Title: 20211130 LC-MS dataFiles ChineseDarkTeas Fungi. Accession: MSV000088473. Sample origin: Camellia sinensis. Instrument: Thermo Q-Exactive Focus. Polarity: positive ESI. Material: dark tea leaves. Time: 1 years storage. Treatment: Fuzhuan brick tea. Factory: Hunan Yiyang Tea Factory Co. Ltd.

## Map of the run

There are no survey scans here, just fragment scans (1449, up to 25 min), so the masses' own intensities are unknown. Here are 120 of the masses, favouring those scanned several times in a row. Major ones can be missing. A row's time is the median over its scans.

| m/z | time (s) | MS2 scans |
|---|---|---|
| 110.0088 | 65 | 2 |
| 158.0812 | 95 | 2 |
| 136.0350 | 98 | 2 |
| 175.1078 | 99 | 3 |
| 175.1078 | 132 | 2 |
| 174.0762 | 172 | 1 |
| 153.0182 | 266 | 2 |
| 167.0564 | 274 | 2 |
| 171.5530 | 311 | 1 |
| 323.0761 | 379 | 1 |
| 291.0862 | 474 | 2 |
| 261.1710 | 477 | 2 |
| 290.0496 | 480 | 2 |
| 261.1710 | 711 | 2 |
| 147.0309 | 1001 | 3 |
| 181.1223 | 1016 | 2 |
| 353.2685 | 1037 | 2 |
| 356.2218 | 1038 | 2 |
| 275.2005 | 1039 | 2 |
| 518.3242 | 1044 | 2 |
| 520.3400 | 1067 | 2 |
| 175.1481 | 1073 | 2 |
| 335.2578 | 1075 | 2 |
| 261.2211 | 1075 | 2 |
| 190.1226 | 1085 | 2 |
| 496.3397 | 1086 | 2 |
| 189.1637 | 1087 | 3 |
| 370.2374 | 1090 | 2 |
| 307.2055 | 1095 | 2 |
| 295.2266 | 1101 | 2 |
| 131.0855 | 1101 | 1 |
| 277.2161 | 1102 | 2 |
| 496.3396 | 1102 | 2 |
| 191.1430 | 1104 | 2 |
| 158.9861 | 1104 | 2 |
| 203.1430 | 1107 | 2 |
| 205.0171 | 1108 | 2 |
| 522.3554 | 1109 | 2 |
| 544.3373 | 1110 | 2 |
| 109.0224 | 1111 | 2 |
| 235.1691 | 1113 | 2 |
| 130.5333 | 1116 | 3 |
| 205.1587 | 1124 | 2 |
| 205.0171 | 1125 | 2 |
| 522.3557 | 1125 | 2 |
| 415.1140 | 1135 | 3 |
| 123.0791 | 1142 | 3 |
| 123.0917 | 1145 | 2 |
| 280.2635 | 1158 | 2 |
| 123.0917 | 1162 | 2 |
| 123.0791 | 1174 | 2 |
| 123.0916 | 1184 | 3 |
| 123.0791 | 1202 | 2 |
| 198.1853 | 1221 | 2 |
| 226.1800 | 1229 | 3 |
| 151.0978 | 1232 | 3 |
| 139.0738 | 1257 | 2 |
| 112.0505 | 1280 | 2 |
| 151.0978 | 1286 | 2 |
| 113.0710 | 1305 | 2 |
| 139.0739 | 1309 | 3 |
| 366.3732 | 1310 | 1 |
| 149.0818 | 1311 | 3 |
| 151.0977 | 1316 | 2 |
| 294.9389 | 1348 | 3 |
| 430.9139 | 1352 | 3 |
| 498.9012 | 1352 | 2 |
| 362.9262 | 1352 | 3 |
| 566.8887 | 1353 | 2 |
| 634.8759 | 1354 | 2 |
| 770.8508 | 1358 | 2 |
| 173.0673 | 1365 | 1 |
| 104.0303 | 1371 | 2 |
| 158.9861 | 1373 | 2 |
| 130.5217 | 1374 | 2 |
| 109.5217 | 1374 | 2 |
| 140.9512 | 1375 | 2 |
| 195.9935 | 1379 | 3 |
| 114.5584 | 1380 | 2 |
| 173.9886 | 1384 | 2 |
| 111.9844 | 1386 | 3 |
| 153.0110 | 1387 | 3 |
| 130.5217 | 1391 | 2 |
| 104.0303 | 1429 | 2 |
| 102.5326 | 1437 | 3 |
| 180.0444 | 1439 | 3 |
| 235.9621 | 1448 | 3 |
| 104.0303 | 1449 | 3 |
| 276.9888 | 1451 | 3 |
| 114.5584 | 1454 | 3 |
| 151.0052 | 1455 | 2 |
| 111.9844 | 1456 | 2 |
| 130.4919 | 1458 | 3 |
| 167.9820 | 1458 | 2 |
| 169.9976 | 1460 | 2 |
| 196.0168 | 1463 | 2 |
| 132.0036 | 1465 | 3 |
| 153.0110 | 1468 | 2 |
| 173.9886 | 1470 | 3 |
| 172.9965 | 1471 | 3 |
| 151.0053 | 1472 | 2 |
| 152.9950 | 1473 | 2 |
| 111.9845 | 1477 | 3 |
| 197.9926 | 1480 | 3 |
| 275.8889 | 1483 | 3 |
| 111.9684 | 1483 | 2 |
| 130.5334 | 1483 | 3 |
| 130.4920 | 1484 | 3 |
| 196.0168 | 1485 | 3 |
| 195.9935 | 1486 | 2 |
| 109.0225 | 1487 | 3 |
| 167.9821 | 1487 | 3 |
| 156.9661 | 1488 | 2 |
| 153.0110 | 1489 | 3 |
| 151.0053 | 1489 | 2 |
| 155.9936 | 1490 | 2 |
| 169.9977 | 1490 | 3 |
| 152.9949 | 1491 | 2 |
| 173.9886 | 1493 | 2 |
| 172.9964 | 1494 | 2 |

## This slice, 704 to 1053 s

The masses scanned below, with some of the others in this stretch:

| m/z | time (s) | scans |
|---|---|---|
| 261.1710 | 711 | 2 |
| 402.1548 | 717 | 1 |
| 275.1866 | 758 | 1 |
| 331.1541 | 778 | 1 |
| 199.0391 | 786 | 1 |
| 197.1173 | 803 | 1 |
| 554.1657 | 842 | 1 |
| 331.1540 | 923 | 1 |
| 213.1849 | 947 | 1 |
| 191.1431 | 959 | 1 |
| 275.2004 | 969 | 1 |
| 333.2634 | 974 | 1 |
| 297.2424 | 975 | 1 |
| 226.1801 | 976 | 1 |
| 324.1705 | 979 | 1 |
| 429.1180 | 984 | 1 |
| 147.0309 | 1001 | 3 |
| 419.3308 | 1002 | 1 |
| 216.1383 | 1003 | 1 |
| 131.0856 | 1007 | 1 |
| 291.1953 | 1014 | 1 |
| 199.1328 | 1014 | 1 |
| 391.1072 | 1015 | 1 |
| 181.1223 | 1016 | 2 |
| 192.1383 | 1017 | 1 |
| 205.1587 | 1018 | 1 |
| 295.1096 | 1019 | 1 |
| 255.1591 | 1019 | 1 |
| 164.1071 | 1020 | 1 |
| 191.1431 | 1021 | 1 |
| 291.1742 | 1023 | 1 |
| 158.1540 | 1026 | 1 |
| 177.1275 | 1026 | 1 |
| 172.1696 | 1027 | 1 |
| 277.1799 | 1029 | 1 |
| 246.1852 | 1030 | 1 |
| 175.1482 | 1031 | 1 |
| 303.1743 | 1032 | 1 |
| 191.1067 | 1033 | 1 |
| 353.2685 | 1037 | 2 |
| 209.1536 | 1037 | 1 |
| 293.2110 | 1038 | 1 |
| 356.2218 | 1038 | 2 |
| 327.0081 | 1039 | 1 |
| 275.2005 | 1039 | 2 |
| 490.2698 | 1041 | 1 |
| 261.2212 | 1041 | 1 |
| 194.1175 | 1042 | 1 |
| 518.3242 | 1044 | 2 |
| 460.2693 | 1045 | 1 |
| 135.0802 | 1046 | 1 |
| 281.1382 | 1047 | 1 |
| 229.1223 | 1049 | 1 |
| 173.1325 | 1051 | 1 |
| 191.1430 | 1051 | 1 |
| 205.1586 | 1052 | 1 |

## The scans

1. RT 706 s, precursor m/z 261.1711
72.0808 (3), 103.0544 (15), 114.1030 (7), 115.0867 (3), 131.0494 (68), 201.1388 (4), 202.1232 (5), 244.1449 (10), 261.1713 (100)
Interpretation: Ion C14H21N4O+, likely [M+H]+ of C14H20N4O; structure open. Likely class: Cinnamic acids and derivatives.
Chance of each structure for C14H20N4O [M+H]+: N-[4-(diaminomethylideneamino)butyl]-3-phenylprop-2-enamide, N=C(N)NCCCCNC(=O)C=Cc1ccccc1 (in silico), p=0.23 | something else, p=0.77
Peak assignments: m/z 72.0808 C4H10N+ | m/z 103.0544 C8H7+ | m/z 114.1030 C5H12N3+ | m/z 115.0867 C5H11N2O+ | m/z 131.0494 C9H7O+ | m/z 201.1388 C13H17N2+ (CH4N2O lost) | m/z 202.1232 C13H16NO+ (CH5N3 lost) | m/z 244.1449 C14H18N3O+ (NH3 lost) | m/z 261.1713 precursor

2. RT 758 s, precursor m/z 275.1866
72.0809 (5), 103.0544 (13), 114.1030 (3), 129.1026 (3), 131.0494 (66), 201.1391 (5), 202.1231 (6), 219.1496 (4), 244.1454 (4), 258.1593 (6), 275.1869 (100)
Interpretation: Ion C15H23N4O+, likely [M+H]+ of C15H22N4O; structure open. Likely class: Cinnamic acids and derivatives.
Chance of each structure for C15H22N4O [M+H]+: CNC(=N)NCCCCNC(=O)C=Cc1ccccc1 (in silico), p=0.18 | something else, p=0.82
Peak assignments: m/z 72.0809 C4H10N+ | m/z 103.0544 C8H7+ | m/z 114.1030 C5H12N3+ | m/z 129.1026 C6H13N2O+ | m/z 131.0494 C9H7O+ | m/z 201.1391 C13H17N2+ (C2H6N2O lost) | m/z 202.1231 C13H16NO+ (C2H7N3 lost) | m/z 219.1496 C13H19N2O+ (C2H4N2 lost) | m/z 244.1454 C14H18N3O+ (CH5N lost) | m/z 275.1869 precursor

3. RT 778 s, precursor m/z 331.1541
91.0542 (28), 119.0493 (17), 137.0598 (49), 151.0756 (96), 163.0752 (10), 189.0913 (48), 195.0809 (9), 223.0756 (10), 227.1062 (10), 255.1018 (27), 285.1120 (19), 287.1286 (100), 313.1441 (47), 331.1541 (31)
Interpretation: Composition C19H23O5+; not identified further.
Chance of each structure for C19H22O5 [M+H]+: Tetrahydrosappanone A Trimethyl Ether, COc1ccc2c(c1)OCC(Cc1ccc(OC)c(OC)c1)C2O, p=0.08 | COc1cc(C2Cc3cc(CCCO)cc(OC)c3O2)ccc1O (in silico), p=0.07 | Fragransol B, COc1cc(C2Oc3c(OC)cc(CCO)cc3C2C)ccc1O, p=0.04 | something else, p=0.81
Peak assignments: m/z 91.0542 C7H7+ | m/z 119.0493 C8H7O+ | m/z 137.0598 C8H9O2+ | m/z 151.0756 C9H11O2+ | m/z 163.0752 C10H11O2+ | m/z 189.0913 C12H13O2+ | m/z 195.0809 C14H11O+ | m/z 227.1062 C15H15O2+ | m/z 255.1018 C16H15O3+ (C3H8O2 lost) | m/z 285.1120 C17H17O4+ (C2H6O lost) | m/z 287.1286 C17H19O4+ (C2H4O lost) | m/z 313.1441 C19H21O4+ (H2O lost) | m/z 331.1541 precursor

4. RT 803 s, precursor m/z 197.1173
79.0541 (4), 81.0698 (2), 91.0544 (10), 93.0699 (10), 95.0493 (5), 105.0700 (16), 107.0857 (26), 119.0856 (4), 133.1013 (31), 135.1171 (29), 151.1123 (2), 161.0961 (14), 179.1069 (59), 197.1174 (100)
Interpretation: Putatively Loliolide (C11H16O3, [M+H]+): CC1(C)CC(O)CC2(C)OC(=O)C=C12. Compound class: Organoheterocyclic compounds > Benzofurans.
Peak assignments: m/z 79.0541 C6H7+ | m/z 81.0698 C6H9+ | m/z 91.0544 C7H7+ | m/z 93.0699 C7H9+ | m/z 95.0493 C6H7O+ | m/z 105.0700 C8H9+ (C3H8O3 lost) | m/z 107.0857 C8H11+ (C3H6O3 lost) | m/z 119.0856 C9H11+ (C2H6O3 lost) | m/z 133.1013 C10H13+ (CH2O2 + H2O lost) | m/z 135.1171 C10H15+ (CH2O3 lost) | m/z 151.1123 C10H15O+ (CH2O2 lost) | m/z 161.0961 C11H13O+ (2 H2O lost) | m/z 179.1069 C11H15O2+ (H2O lost) | m/z 197.1174 precursor

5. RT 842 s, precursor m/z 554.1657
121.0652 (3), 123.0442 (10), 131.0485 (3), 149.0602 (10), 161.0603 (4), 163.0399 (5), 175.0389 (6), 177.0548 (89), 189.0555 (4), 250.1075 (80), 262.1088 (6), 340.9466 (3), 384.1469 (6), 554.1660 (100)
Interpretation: Level 3: C28H27NO11 | [M+H]+ | Purines I-IV gallate or isomer | CCN1C(=O)CCC1c1c(O)cc(O)c2c1OC(c1ccc(O)c(O)c1)C(OC(=O)c1cc(O)c(O)c(O)c1)C2.
Peak assignments: m/z 123.0442 C7H7O2+ | m/z 177.0548 C10H9O3+ | m/z 189.0555 C11H9O3+ | m/z 250.1075 C13H16NO4+ | m/z 554.1660 precursor

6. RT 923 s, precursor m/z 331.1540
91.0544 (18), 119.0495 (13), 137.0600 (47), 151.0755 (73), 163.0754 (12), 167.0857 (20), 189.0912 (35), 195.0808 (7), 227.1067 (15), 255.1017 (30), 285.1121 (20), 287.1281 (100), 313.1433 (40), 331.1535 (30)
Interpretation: Composition C19H23O5+; not identified further.
Chance of each structure for C19H22O5 [M+H]+: Tetrahydrosappanone A Trimethyl Ether, COc1ccc2c(c1)OCC(Cc1ccc(OC)c(OC)c1)C2O, p=0.08 | COc1cc(C2Cc3cc(CCCO)cc(OC)c3O2)ccc1O (in silico), p=0.07 | Fragransol B, COc1cc(C2Oc3c(OC)cc(CCO)cc3C2C)ccc1O, p=0.04 | something else, p=0.81
Peak assignments: m/z 91.0544 C7H7+ | m/z 119.0495 C8H7O+ | m/z 137.0600 C8H9O2+ | m/z 151.0755 C9H11O2+ | m/z 163.0754 C10H11O2+ | m/z 167.0857 C13H11+ | m/z 189.0912 C12H13O2+ | m/z 195.0808 C14H11O+ | m/z 227.1067 C15H15O2+ | m/z 255.1017 C16H15O3+ (C3H8O2 lost) | m/z 285.1121 C17H17O4+ (C2H6O lost) | m/z 287.1281 C17H19O4+ (C2H4O lost) | m/z 313.1433 C19H21O4+ (H2O lost) | m/z 331.1535 precursor

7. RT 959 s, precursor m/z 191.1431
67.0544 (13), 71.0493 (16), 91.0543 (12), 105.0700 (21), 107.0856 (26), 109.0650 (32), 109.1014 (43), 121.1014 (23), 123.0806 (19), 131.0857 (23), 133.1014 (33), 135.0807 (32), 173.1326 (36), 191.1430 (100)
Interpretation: Composition C13H19O+; not identified further.
Chance of each structure for C13H18O [M+H]+: 4-(2,6,6-trimethylcyclohex-2-en-1-ylidene)but-3-en-2-one, CC(=O)C=C=C1C(C)=CCCC1(C)C, p=0.23 | 4-(6,6-dimethyl-2-bicyclo[3.1.1]hept-2-enyl)but-3-en-2-one, CC(=O)C=CC1=CCC2CC1C2(C)C, p=0.08 | something else, p=0.69
Peak assignments: m/z 67.0544 C5H7+ | m/z 71.0493 C4H7O+ | m/z 91.0543 C7H7+ | m/z 105.0700 C8H9+ (C5H10O lost) | m/z 107.0856 C8H11+ (C5H8O lost) | m/z 109.0650 C7H9O+ (C6H10 lost) | m/z 109.1014 C8H13+ (C5H6O lost) | m/z 121.1014 C9H13+ (C4H6O lost) | m/z 123.0806 C8H11O+ (C5H8 lost) | m/z 131.0857 C10H11+ (C3H8O lost) | m/z 133.1014 C10H13+ (C3H6O lost) | m/z 135.0807 C9H11O+ (C4H8 lost) | m/z 173.1326 C13H17+ (H2O lost) | m/z 191.1430 precursor

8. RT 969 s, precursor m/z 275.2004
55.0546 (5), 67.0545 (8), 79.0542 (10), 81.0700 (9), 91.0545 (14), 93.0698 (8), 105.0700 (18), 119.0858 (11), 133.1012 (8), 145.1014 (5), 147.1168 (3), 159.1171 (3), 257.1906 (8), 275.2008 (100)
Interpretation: Composition C18H27O2+; not identified further. Likely class: Fatty Acyls.
Peak assignments: m/z 55.0546 C4H7+ | m/z 67.0545 C5H7+ | m/z 79.0542 C6H7+ | m/z 81.0700 C6H9+ | m/z 91.0545 C7H7+ | m/z 93.0698 C7H9+ | m/z 105.0700 C8H9+ | m/z 119.0858 C9H11+ | m/z 133.1012 C10H13+ | m/z 145.1014 C11H13+ | m/z 147.1168 C11H15+ | m/z 159.1171 C12H15+ | m/z 257.1906 C18H25O+ (H2O lost) | m/z 275.2008 precursor

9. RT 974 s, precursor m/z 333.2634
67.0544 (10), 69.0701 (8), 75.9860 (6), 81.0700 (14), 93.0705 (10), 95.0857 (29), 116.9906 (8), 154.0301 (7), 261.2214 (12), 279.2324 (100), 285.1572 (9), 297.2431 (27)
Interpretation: Ion C18H37O5+, likely [M+H]+ of C18H36O5; structure open. Likely class: Fatty Acyls.
Peak assignments: m/z 67.0544 C5H7+ | m/z 69.0701 C5H9+ | m/z 81.0700 C6H9+ | m/z 93.0705 C7H9+ | m/z 95.0857 C7H11+ | m/z 261.2214 C18H29O+ | m/z 279.2324 C18H31O2+ (3 H2O lost) | m/z 297.2431 C18H33O3+ (2 H2O lost)

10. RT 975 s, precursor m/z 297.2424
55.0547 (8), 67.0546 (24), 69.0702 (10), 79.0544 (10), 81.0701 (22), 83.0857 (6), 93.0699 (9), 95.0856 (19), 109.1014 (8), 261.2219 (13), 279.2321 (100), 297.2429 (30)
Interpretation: Appears at about the same time as scan 9, and the two masses fit one molecule, C18H36O5, as [M+H]+ there and [M+H-2H2O]+ here. That would make the ion C18H33O3+.
Peak assignments: m/z 55.0547 C4H7+ | m/z 67.0546 C5H7+ | m/z 69.0702 C5H9+ | m/z 79.0544 C6H7+ | m/z 81.0701 C6H9+ | m/z 83.0857 C6H11+ | m/z 93.0699 C7H9+ | m/z 95.0856 C7H11+ | m/z 109.1014 C8H13+ | m/z 261.2219 C18H29O+ (2 H2O lost) | m/z 279.2321 C18H31O2+ (H2O lost) | m/z 297.2429 precursor

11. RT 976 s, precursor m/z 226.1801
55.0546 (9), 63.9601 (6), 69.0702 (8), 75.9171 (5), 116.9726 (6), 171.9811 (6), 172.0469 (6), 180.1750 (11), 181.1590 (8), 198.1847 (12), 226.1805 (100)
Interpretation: Composition C13H24NO2+; not identified further.
Peak assignments: m/z 55.0546 C4H7+ | m/z 69.0702 C5H9+ | m/z 180.1750 C12H22N+ (CH2O2 lost) | m/z 181.1590 C12H21O+ (CH3NO lost) | m/z 198.1847 C12H24NO+ (CO lost) | m/z 226.1805 precursor

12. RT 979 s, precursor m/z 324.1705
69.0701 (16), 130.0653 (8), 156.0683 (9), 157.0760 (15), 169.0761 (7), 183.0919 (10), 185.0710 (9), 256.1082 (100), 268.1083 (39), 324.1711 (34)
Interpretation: Putatively neoechinulin A (C19H21N3O2, [M+H]+): C=CC(C)(C)c1[nH]c2ccccc2c1C=C1NC(=O)C(C)NC1=O The spectrum does not separate it from C=CC(C)(C)c1[nH]c2ccccc2c1Cc1[nH]c(=O)c(C)nc1O. Compound class: Organic acids and derivatives > Carboxylic acids and derivatives.
Peak assignments: m/z 69.0701 C5H9+ | m/z 130.0653 C9H8N+ | m/z 157.0760 C10H9N2+ | m/z 169.0761 C11H9N2+ | m/z 183.0919 C12H11N2+ | m/z 185.0710 C11H9N2O+ | m/z 256.1082 C14H14N3O2+ (C5H8 lost) | m/z 268.1083 C15H14N3O2+ (C4H8 lost) | m/z 324.1711 precursor

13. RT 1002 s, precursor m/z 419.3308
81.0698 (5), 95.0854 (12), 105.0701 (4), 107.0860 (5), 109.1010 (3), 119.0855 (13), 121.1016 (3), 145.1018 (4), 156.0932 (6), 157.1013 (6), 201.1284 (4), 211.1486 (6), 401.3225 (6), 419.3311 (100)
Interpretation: Composition C30H43O+; not identified further.
Peak assignments: m/z 81.0698 C6H9+ | m/z 95.0854 C7H11+ | m/z 105.0701 C8H9+ | m/z 107.0860 C8H11+ | m/z 109.1010 C8H13+ | m/z 119.0855 C9H11+ | m/z 121.1016 C9H13+ | m/z 145.1018 C11H13+ | m/z 156.0932 C12H12+• | m/z 157.1013 C12H13+ | m/z 201.1284 C14H17O+ | m/z 211.1486 C16H19+ | m/z 419.3311 precursor

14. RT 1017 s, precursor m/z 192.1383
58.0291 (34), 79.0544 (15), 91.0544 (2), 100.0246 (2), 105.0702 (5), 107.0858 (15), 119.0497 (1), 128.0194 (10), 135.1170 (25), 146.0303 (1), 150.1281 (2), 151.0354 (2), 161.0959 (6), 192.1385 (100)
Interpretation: Ion C12H18NO+, likely [M+H]+ of C12H17NO; structure open. Likely class: Benzene and substituted derivatives.
Chance of each structure for C12H17NO [M+H]+: 3,4-diethyl-N-methylbenzamide, CCc1ccc(C(=O)NC)cc1CC, p=0.08 | 3,5-diethyl-N-methylbenzamide, CCc1cc(CC)cc(C(=O)NC)c1, p=0.06 | something else, p=0.86
Peak assignments: m/z 58.0291 C2H4NO+ | m/z 79.0544 C6H7+ | m/z 91.0544 C7H7+ | m/z 105.0702 C8H9+ (C4H9NO lost) | m/z 107.0858 C8H11+ (C4H7NO lost) | m/z 119.0497 C8H7O+ (C4H11N lost) | m/z 135.1170 C10H15+ (C2H3NO lost) | m/z 150.1281 C10H16N+ (C2H2O lost) | m/z 161.0959 C11H13O+ (CH5N lost) | m/z 192.1385 precursor

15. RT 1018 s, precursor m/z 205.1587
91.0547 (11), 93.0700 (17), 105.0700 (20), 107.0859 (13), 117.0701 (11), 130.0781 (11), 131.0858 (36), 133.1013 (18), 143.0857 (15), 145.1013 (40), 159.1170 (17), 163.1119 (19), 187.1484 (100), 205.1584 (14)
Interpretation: Composition C14H21O+; not identified further.
Chance of each structure for C14H22O2 [M+H-H2O]+: 1-[3-(2-hydroxy-2-methylpropyl)phenyl]-2-methylpropan-2-ol, CC(C)(O)Cc1cccc(CC(C)(C)O)c1, p=0.06 | 1-[4-(2-hydroxy-2-methylpropyl)phenyl]-2-methylpropan-2-ol, CC(C)(O)Cc1ccc(CC(C)(C)O)cc1, p=0.04 | 1-[4-(1-hydroxy-2-methylpropyl)phenyl]-2-methylpropan-1-ol, CC(C)C(O)c1ccc(C(O)C(C)C)cc1, p=0.03 | something else, p=0.87
Peak assignments: m/z 91.0547 C7H7+ | m/z 93.0700 C7H9+ | m/z 105.0700 C8H9+ | m/z 107.0859 C8H11+ (C6H10O lost) | m/z 117.0701 C9H9+ (C5H12O lost) | m/z 130.0781 C10H10+• | m/z 131.0858 C10H11+ (C4H10O lost) | m/z 133.1013 C10H13+ (C4H8O lost) | m/z 143.0857 C11H11+ | m/z 145.1013 C11H13+ (C3H8O lost) | m/z 159.1170 C12H15+ (C2H6O lost) | m/z 163.1119 C11H15O+ (C3H6 lost) | m/z 187.1484 C14H19+ (H2O lost) | m/z 205.1584 precursor

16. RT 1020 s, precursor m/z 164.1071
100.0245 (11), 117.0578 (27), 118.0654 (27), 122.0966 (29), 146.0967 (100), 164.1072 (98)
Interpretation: Ion C10H14NO+, likely [M+H]+ of C10H13NO; structure open.
Peak assignments: m/z 117.0578 C8H7N+• | m/z 118.0654 C8H8N+ (C2H6O lost) | m/z 122.0966 C8H12N+ (C2H2O lost) | m/z 146.0967 C10H12N+ (H2O lost) | m/z 164.1072 precursor

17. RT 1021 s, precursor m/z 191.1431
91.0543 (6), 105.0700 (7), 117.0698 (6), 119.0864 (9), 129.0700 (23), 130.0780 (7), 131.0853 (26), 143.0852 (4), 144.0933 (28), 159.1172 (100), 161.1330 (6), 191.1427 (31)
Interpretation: Composition C13H19O+; not identified further. Likely class: Benzene and substituted derivatives.
Peak assignments: m/z 91.0543 C7H7+ | m/z 105.0700 C8H9+ (C5H10O lost) | m/z 117.0698 C9H9+ (C4H10O lost) | m/z 119.0864 C9H11+ (C4H8O lost) | m/z 129.0700 C10H9+ | m/z 131.0853 C10H11+ (C3H8O lost) | m/z 144.0933 C11H12+• | m/z 159.1172 C12H15+ (CH4O lost) | m/z 161.1330 C12H17+ (CH2O lost) | m/z 191.1427 precursor

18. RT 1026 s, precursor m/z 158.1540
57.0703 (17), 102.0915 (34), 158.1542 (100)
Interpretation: Ion C9H20NO+, likely [M+H]+ of C9H19NO; structure open.
Chance of each structure for C9H19NO [M+H]+: N-tert-butyl-2,2-dimethylpropanamide, CC(C)(C)NC(=O)C(C)(C)C, p=0.15 | something else, p=0.85
Peak assignments: m/z 57.0703 C4H9+ | m/z 102.0915 C5H12NO+ (C4H8 lost) | m/z 158.1542 precursor

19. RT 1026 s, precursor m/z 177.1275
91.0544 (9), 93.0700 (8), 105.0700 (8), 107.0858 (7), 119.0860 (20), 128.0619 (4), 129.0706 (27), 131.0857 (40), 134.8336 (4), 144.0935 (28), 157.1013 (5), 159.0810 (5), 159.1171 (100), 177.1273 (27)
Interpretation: Composition C12H17O+; not identified further.
Peak assignments: m/z 91.0544 C7H7+ (C5H10O lost) | m/z 93.0700 C7H9+ (C5H8O lost) | m/z 105.0700 C8H9+ (C4H8O lost) | m/z 107.0858 C8H11+ (C4H6O lost) | m/z 119.0860 C9H11+ (C3H6O lost) | m/z 129.0706 C10H9+ | m/z 131.0857 C10H11+ (C2H6O lost) | m/z 144.0935 C11H12+• | m/z 159.1171 C12H15+ (H2O lost) | m/z 177.1273 precursor

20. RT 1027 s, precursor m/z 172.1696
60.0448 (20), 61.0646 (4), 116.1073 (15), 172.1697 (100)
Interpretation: Ion C10H22NO+, likely [M+H]+ of C10H21NO; structure open.
Peak assignments: m/z 60.0448 C2H6NO+ | m/z 61.0646 C3H9O+ | m/z 116.1073 C6H14NO+ (C4H8 lost) | m/z 172.1697 precursor

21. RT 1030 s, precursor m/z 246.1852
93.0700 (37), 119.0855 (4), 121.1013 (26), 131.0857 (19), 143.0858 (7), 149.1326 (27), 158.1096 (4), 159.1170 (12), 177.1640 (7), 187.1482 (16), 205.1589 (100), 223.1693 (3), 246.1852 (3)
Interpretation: Composition C16H24NO+; not identified further.
Peak assignments: m/z 93.0700 C7H9+ | m/z 119.0855 C9H11+ | m/z 121.1013 C9H13+ | m/z 131.0857 C10H11+ | m/z 143.0858 C11H11+ | m/z 149.1326 C11H17+ (C5H7NO lost) | m/z 159.1170 C12H15+ (C4H9NO lost) | m/z 177.1640 C13H21+ (C3H3NO lost) | m/z 187.1482 C14H19+ (C2H5NO lost) | m/z 205.1589 C14H21O+ (C2H3N lost) | m/z 246.1852 precursor

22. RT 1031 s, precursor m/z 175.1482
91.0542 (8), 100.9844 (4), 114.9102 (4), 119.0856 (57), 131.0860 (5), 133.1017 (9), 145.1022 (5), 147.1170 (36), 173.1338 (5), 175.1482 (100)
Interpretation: Composition C13H19+; not identified further.
Peak assignments: m/z 91.0542 C7H7+ (C6H12 lost) | m/z 119.0856 C9H11+ (C4H8 lost) | m/z 131.0860 C10H11+ (C3H8 lost) | m/z 133.1017 C10H13+ (C3H6 lost) | m/z 145.1022 C11H13+ (C2H6 lost) | m/z 147.1170 C11H15+ (C2H4 lost) | m/z 175.1482 precursor

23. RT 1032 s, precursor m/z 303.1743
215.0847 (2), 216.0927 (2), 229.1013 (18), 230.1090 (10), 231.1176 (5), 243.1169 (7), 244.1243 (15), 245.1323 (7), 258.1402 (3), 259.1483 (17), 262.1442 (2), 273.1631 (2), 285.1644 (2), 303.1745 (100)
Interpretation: Composition C22H23O+; not identified further.
Peak assignments: m/z 216.0927 C17H12+• | m/z 229.1013 C18H13+ (C4H10O lost) | m/z 230.1090 C18H14+• | m/z 231.1176 C18H15+ (C4H8O lost) | m/z 243.1169 C19H15+ (C3H8O lost) | m/z 244.1243 C19H16+• | m/z 245.1323 C19H17+ (C3H6O lost) | m/z 258.1402 C20H18+• | m/z 259.1483 C20H19+ (C2H4O lost) | m/z 285.1644 C22H21+ (H2O lost) | m/z 303.1745 precursor

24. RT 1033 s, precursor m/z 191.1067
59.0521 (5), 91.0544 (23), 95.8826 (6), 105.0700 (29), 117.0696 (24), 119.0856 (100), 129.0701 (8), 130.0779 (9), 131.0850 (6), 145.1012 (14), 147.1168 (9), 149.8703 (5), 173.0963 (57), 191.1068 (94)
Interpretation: Composition C12H15O2+; not identified further.
Peak assignments: m/z 91.0544 C7H7+ | m/z 105.0700 C8H9+ (C4H6O2 lost) | m/z 117.0696 C9H9+ (C3H6O2 lost) | m/z 119.0856 C9H11+ (C3H4O2 lost) | m/z 129.0701 C10H9+ (C2H6O2 lost) | m/z 131.0850 C10H11+ (C2H4O2 lost) | m/z 145.1012 C11H13+ (CH2O2 lost) | m/z 147.1168 C11H15+ (CO2 lost) | m/z 173.0963 C12H13O+ (H2O lost) | m/z 191.1068 precursor

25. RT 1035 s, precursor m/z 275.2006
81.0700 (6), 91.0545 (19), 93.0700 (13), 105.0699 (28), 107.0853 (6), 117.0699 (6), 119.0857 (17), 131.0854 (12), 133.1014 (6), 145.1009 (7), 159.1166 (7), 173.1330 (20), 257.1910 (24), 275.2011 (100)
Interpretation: Composition C18H27O2+; not identified further.
Peak assignments: m/z 81.0700 C6H9+ | m/z 91.0545 C7H7+ | m/z 93.0700 C7H9+ | m/z 105.0699 C8H9+ | m/z 107.0853 C8H11+ | m/z 117.0699 C9H9+ | m/z 119.0857 C9H11+ | m/z 131.0854 C10H11+ | m/z 133.1014 C10H13+ | m/z 145.1009 C11H13+ | m/z 159.1166 C12H15+ | m/z 173.1330 C13H17+ | m/z 257.1910 C18H25O+ (H2O lost) | m/z 275.2011 precursor

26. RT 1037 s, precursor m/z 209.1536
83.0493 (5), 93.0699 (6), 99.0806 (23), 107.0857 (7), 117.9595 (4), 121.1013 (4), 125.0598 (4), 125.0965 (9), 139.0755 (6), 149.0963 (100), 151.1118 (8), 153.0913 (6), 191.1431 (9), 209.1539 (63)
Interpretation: Composition C13H21O2+; not identified further.
Peak assignments: m/z 83.0493 C5H7O+ | m/z 93.0699 C7H9+ | m/z 99.0806 C6H11O+ | m/z 107.0857 C8H11+ | m/z 121.1013 C9H13+ (C4H8O2 lost) | m/z 125.0598 C7H9O2+ (C6H12 lost) | m/z 125.0965 C8H13O+ (C5H8O lost) | m/z 139.0755 C8H11O2+ (C5H10 lost) | m/z 149.0963 C10H13O+ (C3H8O lost) | m/z 151.1118 C10H15O+ (C3H6O lost) | m/z 153.0913 C9H13O2+ (C4H8 lost) | m/z 191.1431 C13H19O+ (H2O lost) | m/z 209.1539 precursor

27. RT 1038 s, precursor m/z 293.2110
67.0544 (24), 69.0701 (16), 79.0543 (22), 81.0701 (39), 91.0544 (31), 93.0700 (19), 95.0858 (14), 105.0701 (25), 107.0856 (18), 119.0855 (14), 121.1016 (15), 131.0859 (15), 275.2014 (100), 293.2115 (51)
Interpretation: Composition C18H29O3+; not identified further. Likely class: Fatty Acyls.
Peak assignments: m/z 67.0544 C5H7+ | m/z 69.0701 C5H9+ | m/z 79.0543 C6H7+ | m/z 81.0701 C6H9+ | m/z 91.0544 C7H7+ | m/z 93.0700 C7H9+ | m/z 95.0858 C7H11+ | m/z 105.0701 C8H9+ | m/z 107.0856 C8H11+ | m/z 119.0855 C9H11+ | m/z 121.1016 C9H13+ | m/z 131.0859 C10H11+ | m/z 275.2014 C18H27O2+ (H2O lost) | m/z 293.2115 precursor

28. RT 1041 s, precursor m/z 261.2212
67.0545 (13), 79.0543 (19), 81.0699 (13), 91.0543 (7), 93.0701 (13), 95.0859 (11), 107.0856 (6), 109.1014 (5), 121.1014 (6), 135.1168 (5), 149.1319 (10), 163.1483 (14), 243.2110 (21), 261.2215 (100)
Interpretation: Composition C18H29O+; not identified further.
Peak assignments: m/z 67.0545 C5H7+ | m/z 79.0543 C6H7+ | m/z 81.0699 C6H9+ | m/z 91.0543 C7H7+ | m/z 93.0701 C7H9+ | m/z 95.0859 C7H11+ | m/z 107.0856 C8H11+ | m/z 109.1014 C8H13+ | m/z 121.1014 C9H13+ | m/z 135.1168 C10H15+ | m/z 149.1319 C11H17+ | m/z 163.1483 C12H19+ (C6H10O lost) | m/z 243.2110 C18H27+ (H2O lost) | m/z 261.2215 precursor

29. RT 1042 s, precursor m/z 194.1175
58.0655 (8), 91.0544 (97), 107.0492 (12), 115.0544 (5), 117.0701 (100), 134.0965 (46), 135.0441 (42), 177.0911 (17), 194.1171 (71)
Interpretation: Composition C11H16NO2+; not identified further.
Peak assignments: m/z 58.0655 C3H8N+ | m/z 91.0544 C7H7+ | m/z 107.0492 C7H7O+ (C4H9NO lost) | m/z 115.0544 C9H7+ | m/z 117.0701 C9H9+ (C2H7NO2 lost) | m/z 134.0965 C9H12N+ (C2H4O2 lost) | m/z 135.0441 C8H7O2+ (C3H9N lost) | m/z 177.0911 C11H13O2+ (NH3 lost) | m/z 194.1171 precursor

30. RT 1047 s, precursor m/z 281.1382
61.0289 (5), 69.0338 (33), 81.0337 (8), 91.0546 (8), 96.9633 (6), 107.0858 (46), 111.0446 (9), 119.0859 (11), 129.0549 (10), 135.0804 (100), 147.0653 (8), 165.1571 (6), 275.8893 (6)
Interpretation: Composition C15H21O5+; not identified further.
Peak assignments: m/z 61.0289 C2H5O2+ | m/z 69.0338 C4H5O+ | m/z 81.0337 C5H5O+ | m/z 91.0546 C7H7+ | m/z 107.0858 C8H11+ | m/z 111.0446 C6H7O2+ | m/z 119.0859 C9H11+ | m/z 129.0549 C6H9O3+ | m/z 135.0804 C9H11O+ | m/z 147.0653 C6H11O4+

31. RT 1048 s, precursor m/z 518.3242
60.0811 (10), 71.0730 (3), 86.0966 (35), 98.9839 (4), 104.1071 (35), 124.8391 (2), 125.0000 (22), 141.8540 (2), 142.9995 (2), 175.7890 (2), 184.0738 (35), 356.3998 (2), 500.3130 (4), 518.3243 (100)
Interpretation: Lipid: LPC 18:3 (C26H48NO7P, [M+H]+). Double-bond position and branching are not determined.
Peak assignments: m/z 60.0811 C3H10N+ | m/z 86.0966 C5H12N+ | m/z 98.9839 H4O4P+ | m/z 104.1071 C5H14NO+ | m/z 125.0000 C2H6O4P+ | m/z 184.0738 C5H15NO4P+ | m/z 500.3130 C26H47NO6P+ (H2O lost) | m/z 518.3243 precursor

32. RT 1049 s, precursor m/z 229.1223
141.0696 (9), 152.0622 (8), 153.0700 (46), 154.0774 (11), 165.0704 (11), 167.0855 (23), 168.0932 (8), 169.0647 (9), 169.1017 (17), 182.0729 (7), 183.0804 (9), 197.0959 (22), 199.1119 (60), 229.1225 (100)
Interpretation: Composition C15H17O2+; not identified further.
Peak assignments: m/z 141.0696 C11H9+ (C4H8O2 lost) | m/z 152.0622 C12H8+• | m/z 153.0700 C12H9+ (C3H8O2 lost) | m/z 154.0774 C12H10+• | m/z 165.0704 C13H9+ | m/z 167.0855 C13H11+ (C2H6O2 lost) | m/z 168.0932 C13H12+• | m/z 169.0647 C12H9O+ (C3H8O lost) | m/z 169.1017 C13H13+ (C2H4O2 lost) | m/z 182.0729 C13H10O+• | m/z 183.0804 C13H11O+ (C2H6O lost) | m/z 197.0959 C14H13O+ (CH4O lost) | m/z 199.1119 C14H15O+ (CH2O lost) | m/z 229.1225 precursor

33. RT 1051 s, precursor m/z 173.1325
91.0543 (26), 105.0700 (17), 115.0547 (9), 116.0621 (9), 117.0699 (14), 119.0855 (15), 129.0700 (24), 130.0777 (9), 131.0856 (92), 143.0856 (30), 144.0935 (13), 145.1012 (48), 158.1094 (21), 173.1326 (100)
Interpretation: Composition C13H17+; not identified further.
Peak assignments: m/z 91.0543 C7H7+ (C6H10 lost) | m/z 105.0700 C8H9+ (C5H8 lost) | m/z 115.0547 C9H7+ (C4H10 lost) | m/z 116.0621 C9H8+• | m/z 117.0699 C9H9+ (C4H8 lost) | m/z 119.0855 C9H11+ (C4H6 lost) | m/z 129.0700 C10H9+ (C3H8 lost) | m/z 131.0856 C10H11+ (C3H6 lost) | m/z 143.0856 C11H11+ (C2H6 lost) | m/z 144.0935 C11H12+• | m/z 145.1012 C11H13+ (C2H4 lost) | m/z 158.1094 C12H14+• | m/z 173.1326 precursor

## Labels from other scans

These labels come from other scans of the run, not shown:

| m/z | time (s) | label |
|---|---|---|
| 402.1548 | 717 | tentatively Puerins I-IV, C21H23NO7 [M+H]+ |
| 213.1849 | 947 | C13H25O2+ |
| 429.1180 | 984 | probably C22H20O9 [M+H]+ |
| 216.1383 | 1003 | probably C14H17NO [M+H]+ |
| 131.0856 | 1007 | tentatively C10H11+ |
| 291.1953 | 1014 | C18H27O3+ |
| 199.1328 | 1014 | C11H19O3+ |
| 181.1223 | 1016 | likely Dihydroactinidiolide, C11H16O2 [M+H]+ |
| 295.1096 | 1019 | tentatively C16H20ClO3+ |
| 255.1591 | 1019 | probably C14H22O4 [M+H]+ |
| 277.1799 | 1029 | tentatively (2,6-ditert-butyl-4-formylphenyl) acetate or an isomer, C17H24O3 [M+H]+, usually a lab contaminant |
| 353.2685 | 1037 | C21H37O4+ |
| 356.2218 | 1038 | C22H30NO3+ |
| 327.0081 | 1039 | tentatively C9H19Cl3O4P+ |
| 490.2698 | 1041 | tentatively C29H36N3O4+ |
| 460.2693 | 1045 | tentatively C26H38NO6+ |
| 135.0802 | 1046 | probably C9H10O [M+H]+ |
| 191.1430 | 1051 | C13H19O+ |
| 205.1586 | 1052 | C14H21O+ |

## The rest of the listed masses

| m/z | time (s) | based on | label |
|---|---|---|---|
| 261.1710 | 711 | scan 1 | probably C14H20N4O [M+H]+ |
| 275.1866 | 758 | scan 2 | probably C15H22N4O [M+H]+ |
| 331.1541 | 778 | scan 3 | C19H23O5+ |
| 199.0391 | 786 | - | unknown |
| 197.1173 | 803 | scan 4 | putatively Loliolide, C11H16O3 [M+H]+ |
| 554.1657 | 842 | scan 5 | tentatively Purines I-IV gallate or an isomer, C28H27NO11 [M+H]+ |
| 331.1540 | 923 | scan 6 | C19H23O5+ |
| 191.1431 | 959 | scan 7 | C13H19O+ |
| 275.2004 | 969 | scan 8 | C18H27O2+ |
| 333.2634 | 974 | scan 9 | probably C18H36O5 [M+H]+ |
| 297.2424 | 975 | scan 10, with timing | probably [M+H-2H2O]+ of the molecule that gives 333.2634 (C18H36O5) |
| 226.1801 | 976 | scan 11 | C13H24NO2+ |
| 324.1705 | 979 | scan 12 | putatively neoechinulin A or an isomer, C19H21N3O2 [M+H]+ |
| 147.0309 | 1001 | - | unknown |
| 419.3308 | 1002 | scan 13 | C30H43O+ |
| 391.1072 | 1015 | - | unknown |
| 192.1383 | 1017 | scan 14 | probably C12H17NO [M+H]+ |
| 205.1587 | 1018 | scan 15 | C14H21O+ |
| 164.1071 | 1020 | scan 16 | probably C10H13NO [M+H]+ |
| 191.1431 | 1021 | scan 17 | C13H19O+ |
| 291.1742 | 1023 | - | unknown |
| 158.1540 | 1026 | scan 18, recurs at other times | probably C9H19NO [M+H]+ (perhaps background, or a peak's tail) |
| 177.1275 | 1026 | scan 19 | C12H17O+ |
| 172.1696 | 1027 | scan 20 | probably C10H21NO [M+H]+ |
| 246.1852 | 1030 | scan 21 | C16H24NO+ |
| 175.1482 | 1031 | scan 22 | C13H19+ |
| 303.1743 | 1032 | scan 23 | C22H23O+ |
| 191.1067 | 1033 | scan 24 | C12H15O2+ |
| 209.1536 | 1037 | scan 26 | C13H21O2+ |
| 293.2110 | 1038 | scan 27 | C18H29O3+ |
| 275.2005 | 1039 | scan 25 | C18H27O2+ |
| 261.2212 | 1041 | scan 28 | C18H29O+ |
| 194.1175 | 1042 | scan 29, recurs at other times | C11H16NO2+ (perhaps background, or a peak's tail) |
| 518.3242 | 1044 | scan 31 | LPC 18:3, C26H48NO7P [M+H]+ |
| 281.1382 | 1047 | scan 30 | C15H21O5+ |
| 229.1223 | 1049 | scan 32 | C15H17O2+ |
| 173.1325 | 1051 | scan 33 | C13H17+ |

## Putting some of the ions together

- At 974 s, 2 masses probably come from one molecule, C18H36O5: 333.2634 [M+H]+ and 297.2424 [M+H-2H2O]+.